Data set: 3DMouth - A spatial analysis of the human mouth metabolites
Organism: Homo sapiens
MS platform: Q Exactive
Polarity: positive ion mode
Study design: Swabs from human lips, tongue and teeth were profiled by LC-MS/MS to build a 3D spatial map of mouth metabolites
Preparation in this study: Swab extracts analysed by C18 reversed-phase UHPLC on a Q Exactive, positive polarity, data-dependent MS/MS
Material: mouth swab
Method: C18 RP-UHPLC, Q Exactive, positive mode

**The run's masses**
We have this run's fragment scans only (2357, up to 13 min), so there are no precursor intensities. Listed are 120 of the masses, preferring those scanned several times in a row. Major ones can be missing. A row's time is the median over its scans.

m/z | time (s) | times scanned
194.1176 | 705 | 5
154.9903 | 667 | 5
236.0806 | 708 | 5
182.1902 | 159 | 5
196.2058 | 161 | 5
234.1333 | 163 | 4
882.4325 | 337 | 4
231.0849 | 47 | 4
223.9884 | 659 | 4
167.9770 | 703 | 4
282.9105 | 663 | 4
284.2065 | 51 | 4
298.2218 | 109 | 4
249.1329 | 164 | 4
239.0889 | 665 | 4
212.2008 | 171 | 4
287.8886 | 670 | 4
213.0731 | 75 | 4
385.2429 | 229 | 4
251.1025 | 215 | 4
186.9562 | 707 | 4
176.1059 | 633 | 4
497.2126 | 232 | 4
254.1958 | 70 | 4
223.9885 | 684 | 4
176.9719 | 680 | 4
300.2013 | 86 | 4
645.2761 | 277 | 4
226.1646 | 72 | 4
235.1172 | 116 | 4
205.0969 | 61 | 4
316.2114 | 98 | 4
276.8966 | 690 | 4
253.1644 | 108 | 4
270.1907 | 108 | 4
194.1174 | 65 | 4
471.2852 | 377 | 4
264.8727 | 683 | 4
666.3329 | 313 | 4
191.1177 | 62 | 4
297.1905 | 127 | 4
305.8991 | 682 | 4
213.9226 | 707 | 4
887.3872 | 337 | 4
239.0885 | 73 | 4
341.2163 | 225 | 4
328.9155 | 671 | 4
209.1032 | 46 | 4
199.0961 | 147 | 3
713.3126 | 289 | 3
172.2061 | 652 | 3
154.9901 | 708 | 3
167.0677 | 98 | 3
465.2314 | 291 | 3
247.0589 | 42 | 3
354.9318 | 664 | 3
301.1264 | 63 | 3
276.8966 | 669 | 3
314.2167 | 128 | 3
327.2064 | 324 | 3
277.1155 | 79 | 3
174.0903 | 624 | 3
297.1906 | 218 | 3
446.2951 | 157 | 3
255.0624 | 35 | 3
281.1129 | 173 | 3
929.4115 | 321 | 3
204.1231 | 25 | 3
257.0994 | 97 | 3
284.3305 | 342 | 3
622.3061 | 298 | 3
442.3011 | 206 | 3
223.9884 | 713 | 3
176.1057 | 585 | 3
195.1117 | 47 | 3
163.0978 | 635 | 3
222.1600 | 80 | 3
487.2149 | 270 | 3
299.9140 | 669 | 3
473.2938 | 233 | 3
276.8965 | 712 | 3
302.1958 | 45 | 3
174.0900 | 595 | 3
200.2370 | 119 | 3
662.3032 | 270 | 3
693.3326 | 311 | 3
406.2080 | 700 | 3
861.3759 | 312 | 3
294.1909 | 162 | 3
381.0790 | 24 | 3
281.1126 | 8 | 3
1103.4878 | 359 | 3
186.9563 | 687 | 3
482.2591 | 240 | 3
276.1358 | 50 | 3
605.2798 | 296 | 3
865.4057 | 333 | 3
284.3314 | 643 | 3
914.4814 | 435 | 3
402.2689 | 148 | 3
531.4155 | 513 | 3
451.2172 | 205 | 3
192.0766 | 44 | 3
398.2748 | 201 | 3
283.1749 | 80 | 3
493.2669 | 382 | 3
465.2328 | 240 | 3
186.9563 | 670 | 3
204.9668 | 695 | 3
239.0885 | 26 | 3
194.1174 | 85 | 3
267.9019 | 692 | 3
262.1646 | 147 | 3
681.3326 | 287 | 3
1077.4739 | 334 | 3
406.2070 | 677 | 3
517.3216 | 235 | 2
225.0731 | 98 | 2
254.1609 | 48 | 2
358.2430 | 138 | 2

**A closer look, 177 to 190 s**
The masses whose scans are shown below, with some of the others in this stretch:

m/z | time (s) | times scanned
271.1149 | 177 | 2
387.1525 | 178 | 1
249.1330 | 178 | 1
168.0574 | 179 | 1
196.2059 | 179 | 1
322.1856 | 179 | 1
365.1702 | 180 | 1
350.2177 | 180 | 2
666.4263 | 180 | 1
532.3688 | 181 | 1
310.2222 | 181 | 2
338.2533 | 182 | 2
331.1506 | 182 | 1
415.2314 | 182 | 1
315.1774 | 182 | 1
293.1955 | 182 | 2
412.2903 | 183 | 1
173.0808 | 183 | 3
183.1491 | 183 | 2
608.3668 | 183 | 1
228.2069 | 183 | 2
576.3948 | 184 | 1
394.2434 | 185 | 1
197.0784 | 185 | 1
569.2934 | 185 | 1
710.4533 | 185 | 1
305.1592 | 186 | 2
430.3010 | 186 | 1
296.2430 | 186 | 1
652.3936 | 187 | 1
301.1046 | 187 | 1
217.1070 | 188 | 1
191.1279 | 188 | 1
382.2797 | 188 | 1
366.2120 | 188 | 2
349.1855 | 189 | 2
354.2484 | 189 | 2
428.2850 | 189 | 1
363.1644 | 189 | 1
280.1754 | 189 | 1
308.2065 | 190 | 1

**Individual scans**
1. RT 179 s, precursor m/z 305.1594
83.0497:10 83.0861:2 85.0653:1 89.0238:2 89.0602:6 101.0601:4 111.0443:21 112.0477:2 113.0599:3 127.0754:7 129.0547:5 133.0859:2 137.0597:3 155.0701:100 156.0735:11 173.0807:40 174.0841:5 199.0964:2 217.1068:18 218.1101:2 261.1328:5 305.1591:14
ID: Assigned product ions: 217.1068 C10H17O5+, 111.0443 C6H7O2+. Likely formula C14H24O7 ([M+H]+, ion C14H25O7+). Confidence 0.87.
Structure candidates, most likely first:
1,4,7,10,13-pentaoxacyclononadecane-14,19-dione, O=C1CCCCC(=O)OCCOCCOCCOCCO1 as [M+H]+, p=37%
bis[2-(2-hydroxyethoxy)ethyl] hexanedioate, O=C(CCCCC(=O)OCCOCCO)OCCOCCO as [M+H-H2O]+, p=8%
not listed, p=55%

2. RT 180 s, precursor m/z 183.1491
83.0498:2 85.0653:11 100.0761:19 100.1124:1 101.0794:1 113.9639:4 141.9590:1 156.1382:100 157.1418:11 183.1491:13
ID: Assigned product ions: 156.1382 C9H18NO+, 100.0761 C5H10NO+. Likely formula C10H18N2O ([M+H]+, ion C10H19N2O+). Confidence 0.99.

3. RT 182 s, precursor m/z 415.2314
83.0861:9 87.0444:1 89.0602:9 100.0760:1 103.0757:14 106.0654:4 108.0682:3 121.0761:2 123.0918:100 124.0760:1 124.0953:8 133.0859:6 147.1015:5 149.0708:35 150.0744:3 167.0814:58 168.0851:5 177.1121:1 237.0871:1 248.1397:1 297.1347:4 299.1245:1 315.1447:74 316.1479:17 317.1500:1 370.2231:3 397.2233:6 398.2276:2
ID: Assigned ions: 315.1447 C16H19N4O3+, 167.0814 C8H11N2O2+, 149.0708 C8H9N2O+, 123.0918 C7H11N2+, 103.0757 C5H11O2+, 83.0861 C6H11+. Ion formula probably C22H31N4O4+. Confidence 0.78.

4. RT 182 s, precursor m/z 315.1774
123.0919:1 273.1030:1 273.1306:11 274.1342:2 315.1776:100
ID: Ion formula probably C14H28NaO6+. Confidence 0.54.

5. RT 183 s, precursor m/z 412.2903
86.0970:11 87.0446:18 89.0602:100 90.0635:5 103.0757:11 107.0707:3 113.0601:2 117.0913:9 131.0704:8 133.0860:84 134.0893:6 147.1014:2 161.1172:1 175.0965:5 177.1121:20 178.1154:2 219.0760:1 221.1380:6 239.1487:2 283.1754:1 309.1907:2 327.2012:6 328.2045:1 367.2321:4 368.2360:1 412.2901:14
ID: Assigned ions: 177.1121 C8H17O4+, 103.0757 C5H11O2+, 89.0602 C4H9O2+, 87.0446 C4H7O2+. Ion formula probably C19H42NO8+. Confidence 0.76.

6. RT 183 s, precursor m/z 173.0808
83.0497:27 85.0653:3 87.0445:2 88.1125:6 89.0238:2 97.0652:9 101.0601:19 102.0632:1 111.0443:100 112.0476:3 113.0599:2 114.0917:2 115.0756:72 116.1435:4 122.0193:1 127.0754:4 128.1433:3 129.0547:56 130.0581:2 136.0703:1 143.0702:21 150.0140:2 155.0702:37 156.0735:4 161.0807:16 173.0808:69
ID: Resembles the [M+H]+ spectrum of mesifurane (COC1=C(C)OC(C)C1=O, m/z 143.0703); the precursor differs by +CH2O. Formula C8H12O4, [M+H]+. The link is tentative.

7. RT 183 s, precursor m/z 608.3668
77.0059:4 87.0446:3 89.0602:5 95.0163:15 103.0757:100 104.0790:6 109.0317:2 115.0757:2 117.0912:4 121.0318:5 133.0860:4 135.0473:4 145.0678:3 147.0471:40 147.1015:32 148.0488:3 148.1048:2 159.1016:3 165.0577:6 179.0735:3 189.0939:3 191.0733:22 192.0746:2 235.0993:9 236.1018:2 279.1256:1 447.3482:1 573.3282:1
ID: Fragment formulas: 147.1015 C7H15O3+, 147.0471 C6H11O2S+, 103.0757 C5H11O2+. Ion formula probably C26H58NO12S+. Confidence 0.85.

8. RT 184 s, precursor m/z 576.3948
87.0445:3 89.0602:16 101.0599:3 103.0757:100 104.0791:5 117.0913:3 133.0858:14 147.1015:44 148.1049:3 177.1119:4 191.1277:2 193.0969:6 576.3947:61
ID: Peaks explained: 177.1119 C8H17O4+, 147.1015 C7H15O3+, 103.0757 C5H11O2+, 89.0602 C4H9O2+. Likely formula C26H54O12 ([M+NH4]+, ion C26H58NO12+). Confidence 0.76.
Structure candidates for C26H54O12 [M+NH4]+, most likely first:
COCCOCCOCCOCCOCCOCCOCCOCCOCCOCCOCCOC(C)C, p=47%
CCCOCCOCCOCCOCCOCCOCCOCCOCCOCCOCCOCCOC, p=10%
CCOCCOCCOCCOCCOCCOCCOCCOCCOCCOCCOCCOCC, p=3%
not listed, p=40%

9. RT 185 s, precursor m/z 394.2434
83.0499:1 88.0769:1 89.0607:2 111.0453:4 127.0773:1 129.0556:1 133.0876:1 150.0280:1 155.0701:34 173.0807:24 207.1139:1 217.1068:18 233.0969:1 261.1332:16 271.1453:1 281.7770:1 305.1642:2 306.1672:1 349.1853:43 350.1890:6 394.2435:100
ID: Ion formula probably C18H36NO8+. A better scan would help confirm this. Confidence 0.79.

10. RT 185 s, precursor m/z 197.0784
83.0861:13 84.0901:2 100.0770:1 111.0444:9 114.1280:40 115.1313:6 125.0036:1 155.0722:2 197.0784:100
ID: Ion formula C8H14NaO4+; adduct and structure open. This ion alone may not settle the call.

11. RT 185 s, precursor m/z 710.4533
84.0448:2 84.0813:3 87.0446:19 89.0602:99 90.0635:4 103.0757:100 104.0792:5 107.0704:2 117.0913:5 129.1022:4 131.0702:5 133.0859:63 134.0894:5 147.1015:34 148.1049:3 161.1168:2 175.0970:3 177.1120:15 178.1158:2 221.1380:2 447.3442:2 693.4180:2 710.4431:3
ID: Fragments: 177.1120 C8H17O4+, 147.1015 C7H15O3+, 131.0702 C6H11O3+, 103.0757 C5H11O2+, 89.0602 C4H9O2+, 87.0446 C4H7O2+. [M+NH4]+ of C31H64O16; best candidate, uncertain: COCCOCCOCCOCCOCCOCCOCCOCCOCCOCCOCCOCCOCCOCCOCCO. Confidence 0.62. Class: Organooxygen compounds.
Structure candidates for C31H64O16 [M+NH4]+, most likely first:
COCCOCCOCCOCCOCCOCCOCCOCCOCCOCCOCCOCCOCCOCCOCCO, p=62%
not listed, p=38%

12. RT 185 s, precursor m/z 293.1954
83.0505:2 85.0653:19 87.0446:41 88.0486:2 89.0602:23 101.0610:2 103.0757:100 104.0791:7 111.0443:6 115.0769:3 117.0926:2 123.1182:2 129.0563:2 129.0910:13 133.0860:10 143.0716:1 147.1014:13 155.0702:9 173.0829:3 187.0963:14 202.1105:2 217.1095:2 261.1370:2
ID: Assigned product ions: 103.0757 C5H11O2+, 89.0602 C4H9O2+, 87.0446 C4H7O2+, 85.0653 C5H9O+. Likely formula C14H28O6 ([M+H]+, ion C14H29O6+). Confidence 0.83.
Structure candidates for C14H28O6 [M+H]+, most likely first:
C=CCOCCOCCOCCOCCOCCOC, p=47%
2,12-dimethyl-1,4,7,10,13,16-hexaoxacyclooctadecane, CC1COCCOCCOCC(C)OCCOCCO1, p=3%
not listed, p=50%

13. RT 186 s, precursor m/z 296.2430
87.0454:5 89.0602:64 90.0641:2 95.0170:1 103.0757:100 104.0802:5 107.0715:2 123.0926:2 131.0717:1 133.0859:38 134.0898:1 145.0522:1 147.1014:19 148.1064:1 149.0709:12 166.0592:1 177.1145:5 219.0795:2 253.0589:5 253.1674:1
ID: Peaks explained: 147.1014 C7H15O3+, 103.0757 C5H11O2+, 89.0602 C4H9O2+, 87.0454 C4H7O2+. Ion formula probably C14H34NO5+. Confidence 0.62.
Structure candidates for C14H30O5 [M+NH4]+, most likely first:
1-[2-[2-[2-(2-methoxyethoxy)ethoxy]ethoxy]ethoxy]pentane, CCCCCOCCOCCOCCOCCOC, p=18%
CCC(C)COCCOCCOCCOCCOC, p=9%
COCCOCCOCCOCCOCCC(C)C, p=3%
not listed, p=70%

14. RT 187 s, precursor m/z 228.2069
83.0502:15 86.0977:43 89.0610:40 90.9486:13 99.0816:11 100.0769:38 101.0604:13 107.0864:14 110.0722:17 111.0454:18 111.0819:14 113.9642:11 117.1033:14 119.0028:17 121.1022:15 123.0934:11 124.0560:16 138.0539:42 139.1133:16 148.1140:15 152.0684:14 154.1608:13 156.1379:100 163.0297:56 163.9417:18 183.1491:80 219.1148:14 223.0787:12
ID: Ion formula probably C12H26N3O+. A better scan would help confirm this. Confidence 0.84.

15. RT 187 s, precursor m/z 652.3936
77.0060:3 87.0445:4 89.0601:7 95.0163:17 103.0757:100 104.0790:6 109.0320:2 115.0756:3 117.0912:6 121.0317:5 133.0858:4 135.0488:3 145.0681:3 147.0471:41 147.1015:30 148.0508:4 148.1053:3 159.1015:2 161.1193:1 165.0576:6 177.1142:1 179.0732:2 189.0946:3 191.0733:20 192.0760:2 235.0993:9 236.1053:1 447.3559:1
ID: Ion formula probably C28H62NO13S+. Confidence 0.53.

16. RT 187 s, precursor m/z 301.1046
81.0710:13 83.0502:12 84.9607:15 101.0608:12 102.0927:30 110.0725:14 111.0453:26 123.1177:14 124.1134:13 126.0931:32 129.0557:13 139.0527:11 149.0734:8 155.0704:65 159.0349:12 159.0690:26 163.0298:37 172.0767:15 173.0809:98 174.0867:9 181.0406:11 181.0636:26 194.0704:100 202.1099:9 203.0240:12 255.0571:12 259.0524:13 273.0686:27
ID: Likely formula C12H22O6 ([M+K]+, ion C12H22KO6+). This ion alone may not settle the call. Confidence 0.90.

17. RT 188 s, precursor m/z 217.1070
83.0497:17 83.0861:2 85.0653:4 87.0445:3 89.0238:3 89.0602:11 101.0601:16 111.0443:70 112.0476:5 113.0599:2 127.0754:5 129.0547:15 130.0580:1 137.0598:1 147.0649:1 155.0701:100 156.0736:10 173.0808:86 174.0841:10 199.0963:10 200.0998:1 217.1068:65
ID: Fragments: 111.0443 C6H7O2+, 83.0497 C5H7O+. Ion formula C10H17O5+; adduct and structure open. Confidence 0.99.

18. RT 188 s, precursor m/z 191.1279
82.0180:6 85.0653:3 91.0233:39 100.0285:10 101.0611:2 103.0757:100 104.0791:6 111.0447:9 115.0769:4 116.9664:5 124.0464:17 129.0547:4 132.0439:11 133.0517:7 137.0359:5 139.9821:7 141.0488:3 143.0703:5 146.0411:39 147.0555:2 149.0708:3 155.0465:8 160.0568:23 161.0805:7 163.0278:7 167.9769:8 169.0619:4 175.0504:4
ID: Fragments: 161.0805 C7H13O4+, 143.0703 C7H11O3+, 133.0517 C5H9O4+, 115.0769 C6H11O2+, 111.0447 C6H7O2+, 103.0757 C5H11O2+. Likely formula C9H18O4 ([M+H]+, ion C9H19O4+). Some main peaks are unassigned, so the spectrum may be mixed.

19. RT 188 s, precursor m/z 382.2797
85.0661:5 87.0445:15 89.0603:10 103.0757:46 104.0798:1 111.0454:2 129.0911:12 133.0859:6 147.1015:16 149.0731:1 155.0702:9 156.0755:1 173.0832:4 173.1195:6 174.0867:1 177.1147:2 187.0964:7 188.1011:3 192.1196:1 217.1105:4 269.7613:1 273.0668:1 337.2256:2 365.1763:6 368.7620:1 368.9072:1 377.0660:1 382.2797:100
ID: Formula candidates: C18H40NO7+, score 0.49. By mass alone: 89.0603 C4H9O2+, 87.0445 C4H7O2+. Often a marker: 89.0603 (polyethylene glycol unit); isomers are possible.

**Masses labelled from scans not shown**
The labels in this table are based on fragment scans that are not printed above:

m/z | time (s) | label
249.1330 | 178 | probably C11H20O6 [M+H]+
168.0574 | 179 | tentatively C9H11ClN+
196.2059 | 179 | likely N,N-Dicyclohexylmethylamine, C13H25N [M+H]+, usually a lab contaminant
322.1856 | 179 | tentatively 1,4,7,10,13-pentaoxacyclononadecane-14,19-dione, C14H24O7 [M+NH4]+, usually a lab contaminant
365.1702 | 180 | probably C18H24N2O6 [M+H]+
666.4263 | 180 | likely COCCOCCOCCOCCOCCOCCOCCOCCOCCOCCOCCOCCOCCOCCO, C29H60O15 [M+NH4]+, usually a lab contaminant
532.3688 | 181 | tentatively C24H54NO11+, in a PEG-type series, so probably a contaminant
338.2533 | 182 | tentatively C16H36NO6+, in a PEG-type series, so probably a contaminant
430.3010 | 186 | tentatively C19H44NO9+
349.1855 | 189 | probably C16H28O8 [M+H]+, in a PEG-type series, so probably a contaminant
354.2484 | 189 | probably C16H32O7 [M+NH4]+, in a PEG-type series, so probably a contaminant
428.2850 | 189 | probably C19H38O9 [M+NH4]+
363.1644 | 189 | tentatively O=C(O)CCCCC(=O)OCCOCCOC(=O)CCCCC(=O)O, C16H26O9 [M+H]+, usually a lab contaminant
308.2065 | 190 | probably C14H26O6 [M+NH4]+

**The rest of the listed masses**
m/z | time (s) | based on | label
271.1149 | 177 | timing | probably [M+Na]+ of the molecule that gives 249.1330 (C11H20O6)
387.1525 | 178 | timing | probably [M+Na]+ of the molecule that gives 365.1702 (C18H24N2O6)
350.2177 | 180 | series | probably an ethoxylated polymer, in a series 44.026 Da apart in neutral mass
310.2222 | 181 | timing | probably [M+NH4]+ of the molecule that gives 293.1955 (C14H28O6), in a PEG-type series, so probably a contaminant
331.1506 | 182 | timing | probably [M+K]+ of the molecule that gives 293.1955 (C14H28O6), in a PEG-type series, so probably a contaminant
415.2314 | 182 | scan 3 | tentatively C22H31N4O4+
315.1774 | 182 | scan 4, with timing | probably [M+Na]+ of the molecule that gives 293.1955 (C14H28O6), in a PEG-type series, so probably a contaminant
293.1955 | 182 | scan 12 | probably C14H28O6 [M+H]+, in a PEG-type series, so probably a contaminant
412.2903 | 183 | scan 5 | tentatively C19H42NO8+
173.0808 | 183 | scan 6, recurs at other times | probably C8H12O4 [M+H]+ (perhaps background, or a peak's tail)
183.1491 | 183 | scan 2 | probably C10H18N2O [M+H]+
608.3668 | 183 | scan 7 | tentatively C26H58NO12S+, in a PEG-type series, so probably a contaminant
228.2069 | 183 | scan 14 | tentatively C12H26N3O+
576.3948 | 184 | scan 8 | probably C26H54O12 [M+NH4]+, in a PEG-type series, so probably a contaminant
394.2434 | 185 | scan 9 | tentatively C18H36NO8+, in a PEG-type series, so probably a contaminant
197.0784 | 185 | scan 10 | probably C8H14NaO4+
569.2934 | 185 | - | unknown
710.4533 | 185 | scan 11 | tentatively COCCOCCOCCOCCOCCOCCOCCOCCOCCOCCOCCOCCOCCOCCOCCO, C31H64O16 [M+NH4]+, usually a lab contaminant
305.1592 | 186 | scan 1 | probably C14H24O7 [M+H]+, in a PEG-type series, so probably a contaminant
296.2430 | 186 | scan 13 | tentatively C14H34NO5+
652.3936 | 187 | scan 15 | tentatively C28H62NO13S+, in a PEG-type series, so probably a contaminant
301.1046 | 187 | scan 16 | probably C12H22O6 [M+K]+
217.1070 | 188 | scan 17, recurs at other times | C10H17O5+ (perhaps background, or a peak's tail)
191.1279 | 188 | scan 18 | probably C9H18O4 [M+H]+ (the spectrum may be mixed)
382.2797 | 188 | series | probably an ethoxylated polymer, in a series 44.026 Da apart in neutral mass
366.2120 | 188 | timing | probably [M+NH4]+ of the molecule that gives 349.1855 (C16H28O8), in a PEG-type series, so probably a contaminant
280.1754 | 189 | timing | probably [M+NH4]+ of the molecule that gives 301.1046 (C12H22O6)

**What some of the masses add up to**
- At 178 s, 2 masses probably come from one molecule, C11H20O6: 249.1330 [M+H]+ and 271.1149 [M+Na]+.
- At 180 s, 2 masses probably come from one molecule, C18H24N2O6: 365.1702 [M+H]+ and 387.1525 [M+Na]+.
- At 182 s, 4 masses probably come from one molecule, C14H28O6, in a PEG-type series, so probably a contaminant: 293.1955 [M+H]+, 315.1774 [M+Na]+, 310.2222 [M+NH4]+ and 331.1506 [M+K]+.
- At 187 s, 2 masses probably come from one molecule, C12H22O6: 301.1046 [M+K]+ and 280.1754 [M+NH4]+.
- At 189 s, 2 masses probably come from one molecule, C16H28O8, in a PEG-type series, so probably a contaminant: 349.1855 [M+H]+ and 366.2120 [M+NH4]+.